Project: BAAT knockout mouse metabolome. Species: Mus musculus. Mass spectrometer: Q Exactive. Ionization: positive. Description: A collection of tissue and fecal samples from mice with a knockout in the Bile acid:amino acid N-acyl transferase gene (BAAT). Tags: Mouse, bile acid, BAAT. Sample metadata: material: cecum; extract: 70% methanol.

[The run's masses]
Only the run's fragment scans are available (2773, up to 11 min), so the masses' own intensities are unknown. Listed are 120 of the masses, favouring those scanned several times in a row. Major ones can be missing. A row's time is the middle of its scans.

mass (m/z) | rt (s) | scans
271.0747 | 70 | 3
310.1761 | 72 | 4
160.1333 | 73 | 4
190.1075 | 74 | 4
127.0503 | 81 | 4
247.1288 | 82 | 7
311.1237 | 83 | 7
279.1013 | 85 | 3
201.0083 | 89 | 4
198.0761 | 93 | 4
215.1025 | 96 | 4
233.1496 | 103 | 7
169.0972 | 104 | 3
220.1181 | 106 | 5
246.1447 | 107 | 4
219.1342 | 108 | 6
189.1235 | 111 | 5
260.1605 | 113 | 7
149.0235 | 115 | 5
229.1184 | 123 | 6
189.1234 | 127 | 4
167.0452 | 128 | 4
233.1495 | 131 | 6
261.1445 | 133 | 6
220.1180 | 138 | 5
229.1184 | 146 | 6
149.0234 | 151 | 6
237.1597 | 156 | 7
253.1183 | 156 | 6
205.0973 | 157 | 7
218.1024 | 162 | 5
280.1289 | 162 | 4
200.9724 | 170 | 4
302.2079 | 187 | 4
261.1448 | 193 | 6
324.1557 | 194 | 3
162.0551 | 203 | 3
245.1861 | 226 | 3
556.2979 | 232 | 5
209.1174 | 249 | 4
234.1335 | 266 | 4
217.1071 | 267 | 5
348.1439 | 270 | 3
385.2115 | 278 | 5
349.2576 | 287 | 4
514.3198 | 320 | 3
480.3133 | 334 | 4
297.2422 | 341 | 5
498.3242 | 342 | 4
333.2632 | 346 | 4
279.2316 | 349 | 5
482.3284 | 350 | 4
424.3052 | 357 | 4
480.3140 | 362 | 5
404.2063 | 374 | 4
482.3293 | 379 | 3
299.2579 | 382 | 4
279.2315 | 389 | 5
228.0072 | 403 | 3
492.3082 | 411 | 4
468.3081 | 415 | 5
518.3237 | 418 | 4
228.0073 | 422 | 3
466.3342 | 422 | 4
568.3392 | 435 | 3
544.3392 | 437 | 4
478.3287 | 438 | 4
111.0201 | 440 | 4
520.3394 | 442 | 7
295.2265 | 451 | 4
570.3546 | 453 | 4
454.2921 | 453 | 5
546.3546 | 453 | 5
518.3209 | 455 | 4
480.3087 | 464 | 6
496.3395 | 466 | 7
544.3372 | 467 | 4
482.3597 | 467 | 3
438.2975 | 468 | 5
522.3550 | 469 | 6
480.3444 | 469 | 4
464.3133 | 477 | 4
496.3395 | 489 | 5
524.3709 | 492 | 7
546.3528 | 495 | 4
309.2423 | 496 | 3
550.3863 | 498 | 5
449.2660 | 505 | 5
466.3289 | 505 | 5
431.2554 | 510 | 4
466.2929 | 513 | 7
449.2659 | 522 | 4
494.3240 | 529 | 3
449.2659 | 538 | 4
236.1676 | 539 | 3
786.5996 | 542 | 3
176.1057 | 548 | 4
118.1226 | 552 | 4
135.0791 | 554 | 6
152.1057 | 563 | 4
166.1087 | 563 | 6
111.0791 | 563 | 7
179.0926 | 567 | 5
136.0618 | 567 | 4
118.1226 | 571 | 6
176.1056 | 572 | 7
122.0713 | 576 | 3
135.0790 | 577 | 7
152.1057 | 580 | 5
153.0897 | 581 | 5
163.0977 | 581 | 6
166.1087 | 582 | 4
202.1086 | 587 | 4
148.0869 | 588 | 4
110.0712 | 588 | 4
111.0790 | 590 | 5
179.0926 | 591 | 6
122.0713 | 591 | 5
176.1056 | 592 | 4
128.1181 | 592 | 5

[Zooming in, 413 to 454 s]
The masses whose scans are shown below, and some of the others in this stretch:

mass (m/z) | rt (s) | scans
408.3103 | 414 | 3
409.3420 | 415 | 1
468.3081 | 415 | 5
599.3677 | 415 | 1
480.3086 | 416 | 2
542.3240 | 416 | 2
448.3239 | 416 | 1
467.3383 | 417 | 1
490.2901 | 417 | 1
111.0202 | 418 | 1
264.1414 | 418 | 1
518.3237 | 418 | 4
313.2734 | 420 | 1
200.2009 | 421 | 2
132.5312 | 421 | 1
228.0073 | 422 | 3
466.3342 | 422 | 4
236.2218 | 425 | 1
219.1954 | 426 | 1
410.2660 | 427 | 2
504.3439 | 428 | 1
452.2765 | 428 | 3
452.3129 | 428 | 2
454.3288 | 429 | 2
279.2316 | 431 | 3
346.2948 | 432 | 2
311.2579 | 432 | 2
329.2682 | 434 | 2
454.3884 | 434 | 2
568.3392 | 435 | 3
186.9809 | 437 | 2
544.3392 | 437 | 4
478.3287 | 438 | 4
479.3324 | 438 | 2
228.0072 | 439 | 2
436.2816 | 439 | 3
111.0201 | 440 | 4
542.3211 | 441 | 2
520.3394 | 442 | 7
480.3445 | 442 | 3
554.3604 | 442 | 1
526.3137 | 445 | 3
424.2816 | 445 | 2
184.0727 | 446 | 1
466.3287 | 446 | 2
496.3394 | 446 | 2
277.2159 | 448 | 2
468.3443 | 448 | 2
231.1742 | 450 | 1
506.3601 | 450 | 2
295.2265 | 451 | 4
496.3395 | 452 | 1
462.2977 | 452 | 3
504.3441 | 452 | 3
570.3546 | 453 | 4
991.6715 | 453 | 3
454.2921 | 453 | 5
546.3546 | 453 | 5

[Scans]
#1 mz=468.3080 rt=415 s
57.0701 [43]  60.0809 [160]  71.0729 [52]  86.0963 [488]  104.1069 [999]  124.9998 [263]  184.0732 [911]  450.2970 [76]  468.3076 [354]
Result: Level 3: LPC 14:0 | C22H46NO7P | [M+H]+. The spectrum gives chain length, not branching or attachment site.
Peak assignments:
- 57.0701 C4H9+
- 60.0809 C3H10N+
- 86.0963 C5H12N+
- 104.1069 C5H14NO+
- 124.9998 C2H6O4P+
- 184.0732 C5H15NO4P+
- 450.2970 C22H45NO6P+ (loss of H2O)
- 468.3076 precursor

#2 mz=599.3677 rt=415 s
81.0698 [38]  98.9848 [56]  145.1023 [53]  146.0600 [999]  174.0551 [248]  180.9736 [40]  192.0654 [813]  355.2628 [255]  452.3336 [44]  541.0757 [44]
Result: Ion C34H51N2O7+, likely [M+NH4]+ of C34H47NO7; structure open. Class: Steroids and steroid derivatives.
Peak assignments:
- 146.0600 C9H8NO+
- 174.0551 C10H8NO2+
- 192.0654 C10H10NO3+
- 355.2628 C24H35O2+
Ranked candidates for C34H47NO7 [M+NH4]+:
- CC(CCC(=O)O)C1CCC2C3C(O)CC4CC(OC(=O)CC5C(=O)Nc6ccccc65)CCC4(C)C3CC(O)C12C (in silico): 0.15
- not listed: 0.85

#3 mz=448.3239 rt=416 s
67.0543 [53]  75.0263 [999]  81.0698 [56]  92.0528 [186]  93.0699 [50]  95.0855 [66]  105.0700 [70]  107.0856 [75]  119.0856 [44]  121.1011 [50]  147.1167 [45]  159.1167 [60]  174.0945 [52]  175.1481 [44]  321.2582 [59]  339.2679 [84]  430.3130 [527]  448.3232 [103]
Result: Level 3: related to the [M+H]+ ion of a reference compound, CSCCNC1CCC2(C)C(C1)CC(O)C1C2CC(O)C2(C)C(C(C)CCC(=O)O)CCC12, with -H2O2 (-34.0055 Da). Ion C27H46NO2S+, neutral C27H45NO2S. Reads as H2O2 fewer. The link is tentative.
Peak assignments:
- 67.0543 C5H7+
- 75.0263 C3H7S+
- 81.0698 C6H9+
- 92.0528 C3H10NS+
- 93.0699 C7H9+
- 95.0855 C7H11+
- 105.0700 C8H9+
- 107.0856 C8H11+
- 119.0856 C9H11+
- 121.1011 C9H13+
- 147.1167 C11H15+
- 159.1167 C12H15+
- 321.2582 C24H33+
- 430.3130 C27H44NOS+ (loss of H2O)
- 448.3232 precursor

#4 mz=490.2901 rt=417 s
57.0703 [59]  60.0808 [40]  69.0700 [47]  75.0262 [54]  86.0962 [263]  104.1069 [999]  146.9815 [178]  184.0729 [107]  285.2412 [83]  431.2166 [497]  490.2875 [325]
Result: Appears at about the same time as scan 1, and together they fit one molecule, C22H46NO7P, as [M+H]+ there and [M+Na]+ here. LPC 14:0, C22H46NO7P, [M+Na]+ (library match).
Peak assignments:
- 57.0703 C4H9+
- 60.0808 C3H10N+
- 86.0962 C5H12N+
- 104.1069 C5H14NO+
- 146.9815 C2H5NaO4P+
- 431.2166 C19H37NaO7P+ (loss of C3H9N)
- 490.2875 precursor

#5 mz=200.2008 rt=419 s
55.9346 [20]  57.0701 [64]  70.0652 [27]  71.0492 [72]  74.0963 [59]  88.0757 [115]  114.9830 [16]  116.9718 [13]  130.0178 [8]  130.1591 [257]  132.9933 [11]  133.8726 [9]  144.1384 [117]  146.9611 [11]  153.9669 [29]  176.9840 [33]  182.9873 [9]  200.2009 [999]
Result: Ion C12H26NO+, likely [M+H]+ of C12H25NO; structure open.
Peak assignments:
- 57.0701 C4H9+
- 70.0652 C4H8N+
- 71.0492 C4H7O+
- 74.0963 C4H12N+
- 88.0757 C4H10NO+
- 130.1591 C8H20N+ (loss of C4H6O)
- 144.1384 C8H18NO+ (loss of C4H8)
- 200.2009 precursor
Ranked candidates for C12H25NO [M+H]+:
- N,N-dibutylbutanamide, CCCCN(CCCC)C(=O)CCC: 0.47
- not listed: 0.53

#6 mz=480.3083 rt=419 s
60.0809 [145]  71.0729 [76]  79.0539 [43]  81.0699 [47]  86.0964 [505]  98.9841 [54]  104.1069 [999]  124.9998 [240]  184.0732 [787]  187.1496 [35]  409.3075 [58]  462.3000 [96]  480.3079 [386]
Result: LPC 15:1, C23H46NO7P, [M+H]+; lysophosphatidylcholine by its class-specific fragments.
Peak assignments:
- 60.0809 C3H10N+
- 79.0539 C6H7+
- 81.0699 C6H9+
- 86.0964 C5H12N+
- 98.9841 H4O4P+
- 104.1069 C5H14NO+
- 124.9998 C2H6O4P+
- 184.0732 C5H15NO4P+
- 409.3075 C21H46O5P+ (loss of C2HNO2)
- 480.3079 precursor

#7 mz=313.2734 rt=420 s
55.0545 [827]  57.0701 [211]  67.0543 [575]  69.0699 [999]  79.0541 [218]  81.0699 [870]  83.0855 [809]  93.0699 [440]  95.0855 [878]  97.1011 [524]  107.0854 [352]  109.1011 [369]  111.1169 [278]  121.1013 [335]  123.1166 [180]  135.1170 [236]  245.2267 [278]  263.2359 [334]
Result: Composition C19H37O3+; not identified further.
Peak assignments:
- 55.0545 C4H7+
- 57.0701 C4H9+
- 67.0543 C5H7+
- 69.0699 C5H9+
- 79.0541 C6H7+
- 81.0699 C6H9+
- 83.0855 C6H11+
- 93.0699 C7H9+
- 95.0855 C7H11+
- 97.1011 C7H13+
- 107.0854 C8H11+
- 109.1011 C8H13+
- 111.1169 C8H15+
- 121.1013 C9H13+
- 123.1166 C9H15+
- 135.1170 C10H15+
- 245.2267 C18H29+
- 263.2359 C18H31O+

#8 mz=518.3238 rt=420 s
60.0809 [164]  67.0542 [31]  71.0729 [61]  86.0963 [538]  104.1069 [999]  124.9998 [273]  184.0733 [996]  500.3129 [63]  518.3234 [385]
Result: Lipid: LPC 18:3 (C26H48NO7P, [M+H]+).
Peak assignments:
- 60.0809 C3H10N+
- 86.0963 C5H12N+
- 104.1069 C5H14NO+
- 124.9998 C2H6O4P+
- 184.0733 C5H15NO4P+
- 500.3129 C26H47NO6P+ (loss of H2O)
- 518.3234 precursor

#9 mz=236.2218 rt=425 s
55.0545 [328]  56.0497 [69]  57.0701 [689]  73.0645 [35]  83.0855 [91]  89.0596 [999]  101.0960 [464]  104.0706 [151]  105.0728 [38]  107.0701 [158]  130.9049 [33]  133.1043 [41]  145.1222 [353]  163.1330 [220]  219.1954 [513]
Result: Likely 1-[2-(2-butoxyethoxy)ethoxy]butane, CCCCOCCOCCOCCCC (C12H26O3, [M+NH4]+).
Peak assignments:
- 55.0545 C4H7+
- 57.0701 C4H9+
- 83.0855 C6H11+
- 101.0960 C6H13O+
- 107.0701 C4H11O3+
- 163.1330 C8H19O3+ (loss of C4H11N)
- 219.1954 C12H27O3+ (loss of NH3)
Ranked candidates for C12H26O3 [M+NH4]+:
- 1-[2-(2-butoxyethoxy)ethoxy]butane, CCCCOCCOCCOCCCC: 0.78
- not listed: 0.22

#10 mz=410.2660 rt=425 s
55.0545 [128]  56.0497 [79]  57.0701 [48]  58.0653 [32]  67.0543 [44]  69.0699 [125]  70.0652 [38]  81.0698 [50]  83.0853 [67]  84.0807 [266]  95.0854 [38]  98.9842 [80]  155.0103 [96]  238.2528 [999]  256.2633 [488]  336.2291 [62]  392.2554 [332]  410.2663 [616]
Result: Lipid LPE O-14:1 (C19H40NO6P, [M+H]+); chains and positions are not fixed.
Peak assignments:
- 55.0545 C4H7+
- 56.0497 C3H6N+
- 57.0701 C4H9+
- 67.0543 C5H7+
- 69.0699 C5H9+
- 81.0698 C6H9+
- 83.0853 C6H11+
- 84.0807 C5H10N+
- 98.9842 H4O4P+
- 155.0103 C3H8O5P+
- 238.2528 C16H32N+
- 256.2633 C16H34NO+
- 336.2291 C16H35NO4P+ (loss of C3H6O2)
- 392.2554 C19H39NO5P+ (loss of H2O)
- 410.2663 precursor

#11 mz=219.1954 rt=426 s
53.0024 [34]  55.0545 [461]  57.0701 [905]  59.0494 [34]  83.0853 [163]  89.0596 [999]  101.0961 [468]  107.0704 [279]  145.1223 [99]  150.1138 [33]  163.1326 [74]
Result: Comes out with scan 9, and the two masses fit one molecule, C12H26O3, as [M+NH4]+ there and [M+H]+ here. That would make the ion C12H27O3+.
Peak assignments:
- 55.0545 C4H7+
- 57.0701 C4H9+
- 83.0853 C6H11+
- 101.0961 C6H13O+
- 107.0704 C4H11O3+
- 145.1223 C8H17O2+ (loss of C4H10O)
- 163.1326 C8H19O3+ (loss of C4H8)

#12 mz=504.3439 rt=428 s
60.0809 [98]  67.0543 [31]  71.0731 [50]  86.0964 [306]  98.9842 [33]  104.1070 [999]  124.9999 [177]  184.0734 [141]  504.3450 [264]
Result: Ion C26H51NO6P+, likely [M+H]+ of C26H50NO6P; structure open. Class: Glycerophospholipids.
Peak assignments:
- 60.0809 C3H10N+
- 86.0964 C5H12N+
- 104.1070 C5H14NO+
- 124.9999 C2H6O4P+
- 184.0734 C5H15NO4P+
- 504.3450 precursor

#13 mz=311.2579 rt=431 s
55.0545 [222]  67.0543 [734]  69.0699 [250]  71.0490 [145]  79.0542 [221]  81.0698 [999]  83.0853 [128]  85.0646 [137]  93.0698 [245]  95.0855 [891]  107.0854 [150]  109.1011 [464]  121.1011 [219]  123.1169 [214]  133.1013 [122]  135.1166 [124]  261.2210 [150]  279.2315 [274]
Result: Composition C19H35O3+; not identified further. Class: Fatty Acyls.
Peak assignments:
- 55.0545 C4H7+
- 67.0543 C5H7+
- 69.0699 C5H9+
- 71.0490 C4H7O+
- 79.0542 C6H7+
- 81.0698 C6H9+
- 83.0853 C6H11+
- 85.0646 C5H9O+
- 93.0698 C7H9+
- 95.0855 C7H11+
- 107.0854 C8H11+
- 109.1011 C8H13+
- 121.1011 C9H13+
- 123.1169 C9H15+
- 133.1013 C10H13+
- 135.1166 C10H15+
- 261.2210 C18H29O+
- 279.2315 C18H31O2+ (loss of CH4O)

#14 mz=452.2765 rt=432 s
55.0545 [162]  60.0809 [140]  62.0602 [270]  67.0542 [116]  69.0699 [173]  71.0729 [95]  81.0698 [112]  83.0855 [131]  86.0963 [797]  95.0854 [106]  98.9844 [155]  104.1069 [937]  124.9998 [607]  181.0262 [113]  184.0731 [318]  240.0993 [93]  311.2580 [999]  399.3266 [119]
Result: Composition C21H43NO7P+; not identified further.
Peak assignments:
- 55.0545 C4H7+
- 60.0809 C3H10N+
- 62.0602 C2H8NO+
- 67.0542 C5H7+
- 69.0699 C5H9+
- 81.0698 C6H9+
- 83.0855 C6H11+
- 86.0963 C5H12N+
- 95.0854 C7H11+
- 98.9844 H4O4P+
- 104.1069 C5H14NO+
- 124.9998 C2H6O4P+
- 181.0262 C5H10O5P+
- 184.0731 C5H15NO4P+
- 240.0993 C8H19NO5P+
- 311.2580 C19H35O3+

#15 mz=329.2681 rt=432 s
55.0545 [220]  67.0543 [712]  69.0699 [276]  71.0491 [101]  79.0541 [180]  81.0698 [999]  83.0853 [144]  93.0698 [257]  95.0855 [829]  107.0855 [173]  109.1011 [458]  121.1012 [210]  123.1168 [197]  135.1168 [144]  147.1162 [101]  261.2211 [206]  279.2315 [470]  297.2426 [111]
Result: Ion C19H37O4+, likely [M+H]+ of C19H36O4; structure open.
Peak assignments:
- 55.0545 C4H7+
- 67.0543 C5H7+
- 69.0699 C5H9+
- 71.0491 C4H7O+
- 79.0541 C6H7+
- 81.0698 C6H9+
- 83.0853 C6H11+
- 93.0698 C7H9+
- 95.0855 C7H11+
- 107.0855 C8H11+
- 109.1011 C8H13+
- 121.1012 C9H13+
- 123.1168 C9H15+
- 135.1168 C10H15+
- 147.1162 C11H15+
- 261.2211 C18H29O+
- 279.2315 C18H31O2+
- 297.2426 C18H33O3+ (loss of CH4O)

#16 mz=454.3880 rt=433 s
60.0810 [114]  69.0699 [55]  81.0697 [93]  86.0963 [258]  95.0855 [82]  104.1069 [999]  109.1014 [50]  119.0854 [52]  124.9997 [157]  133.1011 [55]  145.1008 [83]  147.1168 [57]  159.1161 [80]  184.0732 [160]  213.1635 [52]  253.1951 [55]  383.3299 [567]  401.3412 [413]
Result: Composition C27H52NO4+; not identified further. Class: Steroids and steroid derivatives.
Peak assignments:
- 69.0699 C5H9+
- 81.0697 C6H9+
- 95.0855 C7H11+
- 109.1014 C8H13+
- 119.0854 C9H11+
- 133.1011 C10H13+
- 145.1008 C11H13+
- 147.1168 C11H15+
- 159.1161 C12H15+
- 213.1635 C16H21+
- 383.3299 C27H43O+
- 401.3412 C27H45O2+ (loss of 2 H2O + NH3)

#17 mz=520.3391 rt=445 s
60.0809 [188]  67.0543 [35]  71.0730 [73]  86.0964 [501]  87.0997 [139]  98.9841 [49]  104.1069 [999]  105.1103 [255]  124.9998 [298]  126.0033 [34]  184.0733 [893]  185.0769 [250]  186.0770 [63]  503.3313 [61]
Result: Fragments are those of a lysophosphatidylcholine. Mass fits LPC 18:2, C26H50NO7P, as [M+H]+.
Peak assignments:
- 60.0809 C3H10N+
- 86.0964 C5H12N+
- 98.9841 H4O4P+
- 104.1069 C5H14NO+
- 124.9998 C2H6O4P+
- 184.0733 C5H15NO4P+

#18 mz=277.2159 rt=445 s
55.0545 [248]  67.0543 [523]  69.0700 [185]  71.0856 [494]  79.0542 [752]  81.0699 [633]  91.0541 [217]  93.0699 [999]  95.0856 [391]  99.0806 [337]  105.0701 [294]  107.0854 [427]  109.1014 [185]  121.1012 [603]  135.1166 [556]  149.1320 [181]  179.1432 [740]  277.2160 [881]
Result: Composition C18H29O2+; not identified further.
Peak assignments:
- 55.0545 C4H7+
- 67.0543 C5H7+
- 69.0700 C5H9+
- 71.0856 C5H11+
- 79.0542 C6H7+
- 81.0699 C6H9+
- 91.0541 C7H7+
- 93.0699 C7H9+
- 95.0856 C7H11+
- 99.0806 C6H11O+
- 105.0701 C8H9+
- 107.0854 C8H11+
- 109.1014 C8H13+
- 121.1012 C9H13+
- 135.1166 C10H15+
- 149.1320 C11H17+
- 179.1432 C12H19O+ (loss of C6H10O)
- 277.2160 precursor

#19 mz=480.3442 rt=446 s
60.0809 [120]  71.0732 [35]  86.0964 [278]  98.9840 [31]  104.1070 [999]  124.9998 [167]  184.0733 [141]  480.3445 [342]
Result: Composition C24H51NO6P+; not identified further.
Peak assignments:
- 60.0809 C3H10N+
- 86.0964 C5H12N+
- 104.1070 C5H14NO+
- 124.9998 C2H6O4P+
- 184.0733 C5H15NO4P+
- 480.3445 precursor

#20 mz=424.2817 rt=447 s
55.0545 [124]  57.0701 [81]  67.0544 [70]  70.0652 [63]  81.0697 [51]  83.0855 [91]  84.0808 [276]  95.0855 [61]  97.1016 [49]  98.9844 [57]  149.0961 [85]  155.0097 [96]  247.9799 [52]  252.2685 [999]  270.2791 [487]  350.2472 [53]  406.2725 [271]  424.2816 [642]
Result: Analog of LPE O-16:1; mass difference -14.0157, -CH2. So [M+H]+ of C20H42NO6P. Probably one CH2 fewer (demethylated form or lower homolog); the site is not known. Treat the relationship as a lead only.
Peak assignments:
- 67.0544 C5H7+
- 70.0652 C4H8N+
- 81.0697 C6H9+
- 83.0855 C6H11+
- 84.0808 C5H10N+
- 95.0855 C7H11+
- 97.1016 C7H13+
- 98.9844 H4O4P+
- 155.0097 C3H8O5P+
- 252.2685 C17H34N+
- 270.2791 C17H36NO+
- 406.2725 C20H41NO5P+ (loss of H2O)
- 424.2816 precursor

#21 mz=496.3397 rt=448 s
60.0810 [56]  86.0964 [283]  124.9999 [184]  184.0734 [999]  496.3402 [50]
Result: Level 3: LPC 16:0 | C24H50NO7P | [M+H]+.
Peak assignments:
- 60.0810 C3H10N+
- 86.0964 C5H12N+
- 124.9999 C2H6O4P+
- 184.0734 C5H15NO4P+
- 496.3402 precursor

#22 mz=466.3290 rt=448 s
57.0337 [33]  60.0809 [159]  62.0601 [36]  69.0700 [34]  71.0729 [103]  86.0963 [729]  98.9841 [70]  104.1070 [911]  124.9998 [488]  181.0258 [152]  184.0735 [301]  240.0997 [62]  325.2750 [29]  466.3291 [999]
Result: Lipid LPC O-15:1 (C23H48NO6P, [M+H]+); chains and positions are not fixed.
Peak assignments:
- 60.0809 C3H10N+
- 86.0963 C5H12N+
- 98.9841 H4O4P+
- 104.1070 C5H14NO+
- 124.9998 C2H6O4P+
- 181.0258 C5H10O5P+
- 184.0735 C5H15NO4P+
- 240.0997 C8H19NO5P+
- 466.3291 precursor

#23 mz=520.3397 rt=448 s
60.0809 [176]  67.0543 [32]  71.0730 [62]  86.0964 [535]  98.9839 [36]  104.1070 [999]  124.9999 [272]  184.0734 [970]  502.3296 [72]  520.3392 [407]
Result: LPC 18:2, C26H50NO7P, [M+H]+; lysophosphatidylcholine by its class-specific fragments.
Peak assignments:
- 60.0809 C3H10N+
- 86.0964 C5H12N+
- 104.1070 C5H14NO+
- 124.9999 C2H6O4P+
- 184.0734 C5H15NO4P+
- 502.3296 C26H49NO6P+ (loss of H2O)
- 520.3392 precursor

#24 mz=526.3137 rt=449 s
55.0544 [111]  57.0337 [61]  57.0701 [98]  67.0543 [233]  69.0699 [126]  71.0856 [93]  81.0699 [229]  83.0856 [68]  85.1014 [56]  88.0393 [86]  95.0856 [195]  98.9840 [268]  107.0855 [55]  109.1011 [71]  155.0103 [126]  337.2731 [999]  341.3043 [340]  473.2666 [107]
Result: Composition C24H49NO9P+; not identified further.
Peak assignments:
- 55.0544 C4H7+
- 57.0337 C3H5O+
- 57.0701 C4H9+
- 67.0543 C5H7+
- 69.0699 C5H9+
- 71.0856 C5H11+
- 81.0699 C6H9+
- 83.0856 C6H11+
- 85.1014 C6H13+
- 88.0393 C3H6NO2+
- 95.0856 C7H11+
- 98.9840 H4O4P+
- 107.0855 C8H11+
- 109.1011 C8H13+
- 155.0103 C3H8O5P+
- 337.2731 C21H37O3+
- 341.3043 C21H41O3+
- 473.2666 C24H42O7P+ (loss of 2 H2O + NH3)

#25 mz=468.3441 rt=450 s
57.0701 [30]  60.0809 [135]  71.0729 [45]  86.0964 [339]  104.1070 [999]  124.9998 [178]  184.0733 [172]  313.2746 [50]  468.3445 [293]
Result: Composition C23H51NO6P+; not identified further. Class: Glycerophospholipids. Possibly formed in the source.
Peak assignments:
- 60.0809 C3H10N+
- 86.0964 C5H12N+
- 104.1070 C5H14NO+
- 124.9998 C2H6O4P+
- 184.0733 C5H15NO4P+
- 313.2746 C19H37O3+
- 468.3445 precursor

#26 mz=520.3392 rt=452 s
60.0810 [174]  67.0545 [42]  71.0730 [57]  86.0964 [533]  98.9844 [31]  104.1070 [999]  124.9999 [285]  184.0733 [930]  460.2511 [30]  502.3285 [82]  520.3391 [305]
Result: Lipid: LPC 18:2 (C26H50NO7P, [M+H]+). Double-bond position and branching are not determined.
Peak assignments:
- 60.0810 C3H10N+
- 67.0545 C5H7+
- 86.0964 C5H12N+
- 104.1070 C5H14NO+
- 124.9999 C2H6O4P+
- 184.0733 C5H15NO4P+
- 502.3285 C26H49NO6P+ (loss of H2O)
- 520.3391 precursor

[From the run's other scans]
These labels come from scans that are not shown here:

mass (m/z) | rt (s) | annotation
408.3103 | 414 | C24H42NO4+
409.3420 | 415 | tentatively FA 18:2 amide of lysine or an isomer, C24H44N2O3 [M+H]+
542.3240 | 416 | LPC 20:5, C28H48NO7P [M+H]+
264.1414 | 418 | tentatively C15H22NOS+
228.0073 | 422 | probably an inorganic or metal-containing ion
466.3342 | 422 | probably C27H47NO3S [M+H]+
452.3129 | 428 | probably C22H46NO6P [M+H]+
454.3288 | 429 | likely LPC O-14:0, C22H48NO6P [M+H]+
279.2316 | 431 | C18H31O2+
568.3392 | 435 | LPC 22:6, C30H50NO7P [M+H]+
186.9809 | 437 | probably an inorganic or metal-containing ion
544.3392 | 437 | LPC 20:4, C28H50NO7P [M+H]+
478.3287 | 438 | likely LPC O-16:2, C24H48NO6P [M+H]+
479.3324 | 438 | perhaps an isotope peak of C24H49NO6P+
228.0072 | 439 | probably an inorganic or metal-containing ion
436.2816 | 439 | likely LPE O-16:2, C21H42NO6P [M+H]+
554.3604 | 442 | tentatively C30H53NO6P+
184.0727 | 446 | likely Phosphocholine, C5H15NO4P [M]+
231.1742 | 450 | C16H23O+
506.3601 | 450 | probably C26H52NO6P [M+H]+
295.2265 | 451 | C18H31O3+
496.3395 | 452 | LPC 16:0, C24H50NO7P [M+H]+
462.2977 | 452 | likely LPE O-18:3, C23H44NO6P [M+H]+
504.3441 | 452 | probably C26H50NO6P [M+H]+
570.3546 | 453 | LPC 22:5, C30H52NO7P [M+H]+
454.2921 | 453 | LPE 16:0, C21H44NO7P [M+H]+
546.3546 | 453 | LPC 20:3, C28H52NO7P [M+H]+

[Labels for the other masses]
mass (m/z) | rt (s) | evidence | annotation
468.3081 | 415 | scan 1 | LPC 14:0, C22H46NO7P [M+H]+
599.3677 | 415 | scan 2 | probably C34H47NO7 [M+NH4]+
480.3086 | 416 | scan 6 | LPC 15:1, C23H46NO7P [M+H]+
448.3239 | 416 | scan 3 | probably C27H45NO2S [M+H]+
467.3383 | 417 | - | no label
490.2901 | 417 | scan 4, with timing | probably [M+Na]+ of the molecule that gives 468.3081 (LPC 14:0)
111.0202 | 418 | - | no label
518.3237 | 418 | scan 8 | LPC 18:3, C26H48NO7P [M+H]+
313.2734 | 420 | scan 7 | C19H37O3+
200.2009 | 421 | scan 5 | probably C12H25NO [M+H]+
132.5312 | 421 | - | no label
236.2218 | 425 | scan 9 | likely 1-[2-(2-butoxyethoxy)ethoxy]butane, C12H26O3 [M+NH4]+, usually a lab contaminant
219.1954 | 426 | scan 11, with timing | probably [M+H]+ of the molecule that gives 236.2218 (likely 1-[2-(2-butoxyethoxy)ethoxy]butane), usually a lab contaminant
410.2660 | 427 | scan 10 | LPE O-14:1, C19H40NO6P [M+H]+
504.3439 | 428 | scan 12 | probably C26H50NO6P [M+H]+
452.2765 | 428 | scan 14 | C21H43NO7P+
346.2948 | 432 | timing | probably [M+NH4]+ of the molecule that gives 329.2682 (C19H36O4)
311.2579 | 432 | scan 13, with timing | probably [M+H-H2O]+ of the molecule that gives 329.2682 (C19H36O4)
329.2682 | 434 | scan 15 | probably C19H36O4 [M+H]+
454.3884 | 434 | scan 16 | C27H52NO4+
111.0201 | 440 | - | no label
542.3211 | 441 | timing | probably [M+Na]+ of the molecule that gives 520.3394 (LPC 18:2)
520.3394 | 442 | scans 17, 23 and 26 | LPC 18:2, C26H50NO7P [M+H]+
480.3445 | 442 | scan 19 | C24H51NO6P+
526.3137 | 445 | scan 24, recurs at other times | C24H49NO9P+ (perhaps background, or a peak's tail)
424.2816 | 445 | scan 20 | probably C20H42NO6P [M+H]+
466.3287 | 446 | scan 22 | LPC O-15:1, C23H48NO6P [M+H]+
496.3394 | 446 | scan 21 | LPC 16:0, C24H50NO7P [M+H]+
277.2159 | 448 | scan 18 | C18H29O2+
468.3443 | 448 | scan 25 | C23H51NO6P+
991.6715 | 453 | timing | probably [2M+H]+ of the molecule that gives 496.3395 (LPC 16:0)

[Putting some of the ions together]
- At 415 s, 2 masses probably come from one molecule, LPC 14:0 (C22H46NO7P): 468.3081 [M+H]+ and 490.2901 [M+Na]+.
- At 425 s, 2 masses probably come from one molecule, likely 1-[2-(2-butoxyethoxy)ethoxy]butane (C12H26O3), usually a lab contaminant: 236.2218 [M+NH4]+ and 219.1954 [M+H]+.
- At 434 s, 3 masses probably come from one molecule, C19H36O4: 329.2682 [M+H]+, 346.2948 [M+NH4]+ and 311.2579 [M+H-H2O]+.
- At 442 s, 2 masses probably come from one molecule, LPC 18:2 (C26H50NO7P): 520.3394 [M+H]+ and 542.3211 [M+Na]+.
- At 452 s, 2 masses probably come from one molecule, LPC 16:0 (C24H50NO7P): 496.3395 [M+H]+ and 991.6715 [2M+H]+.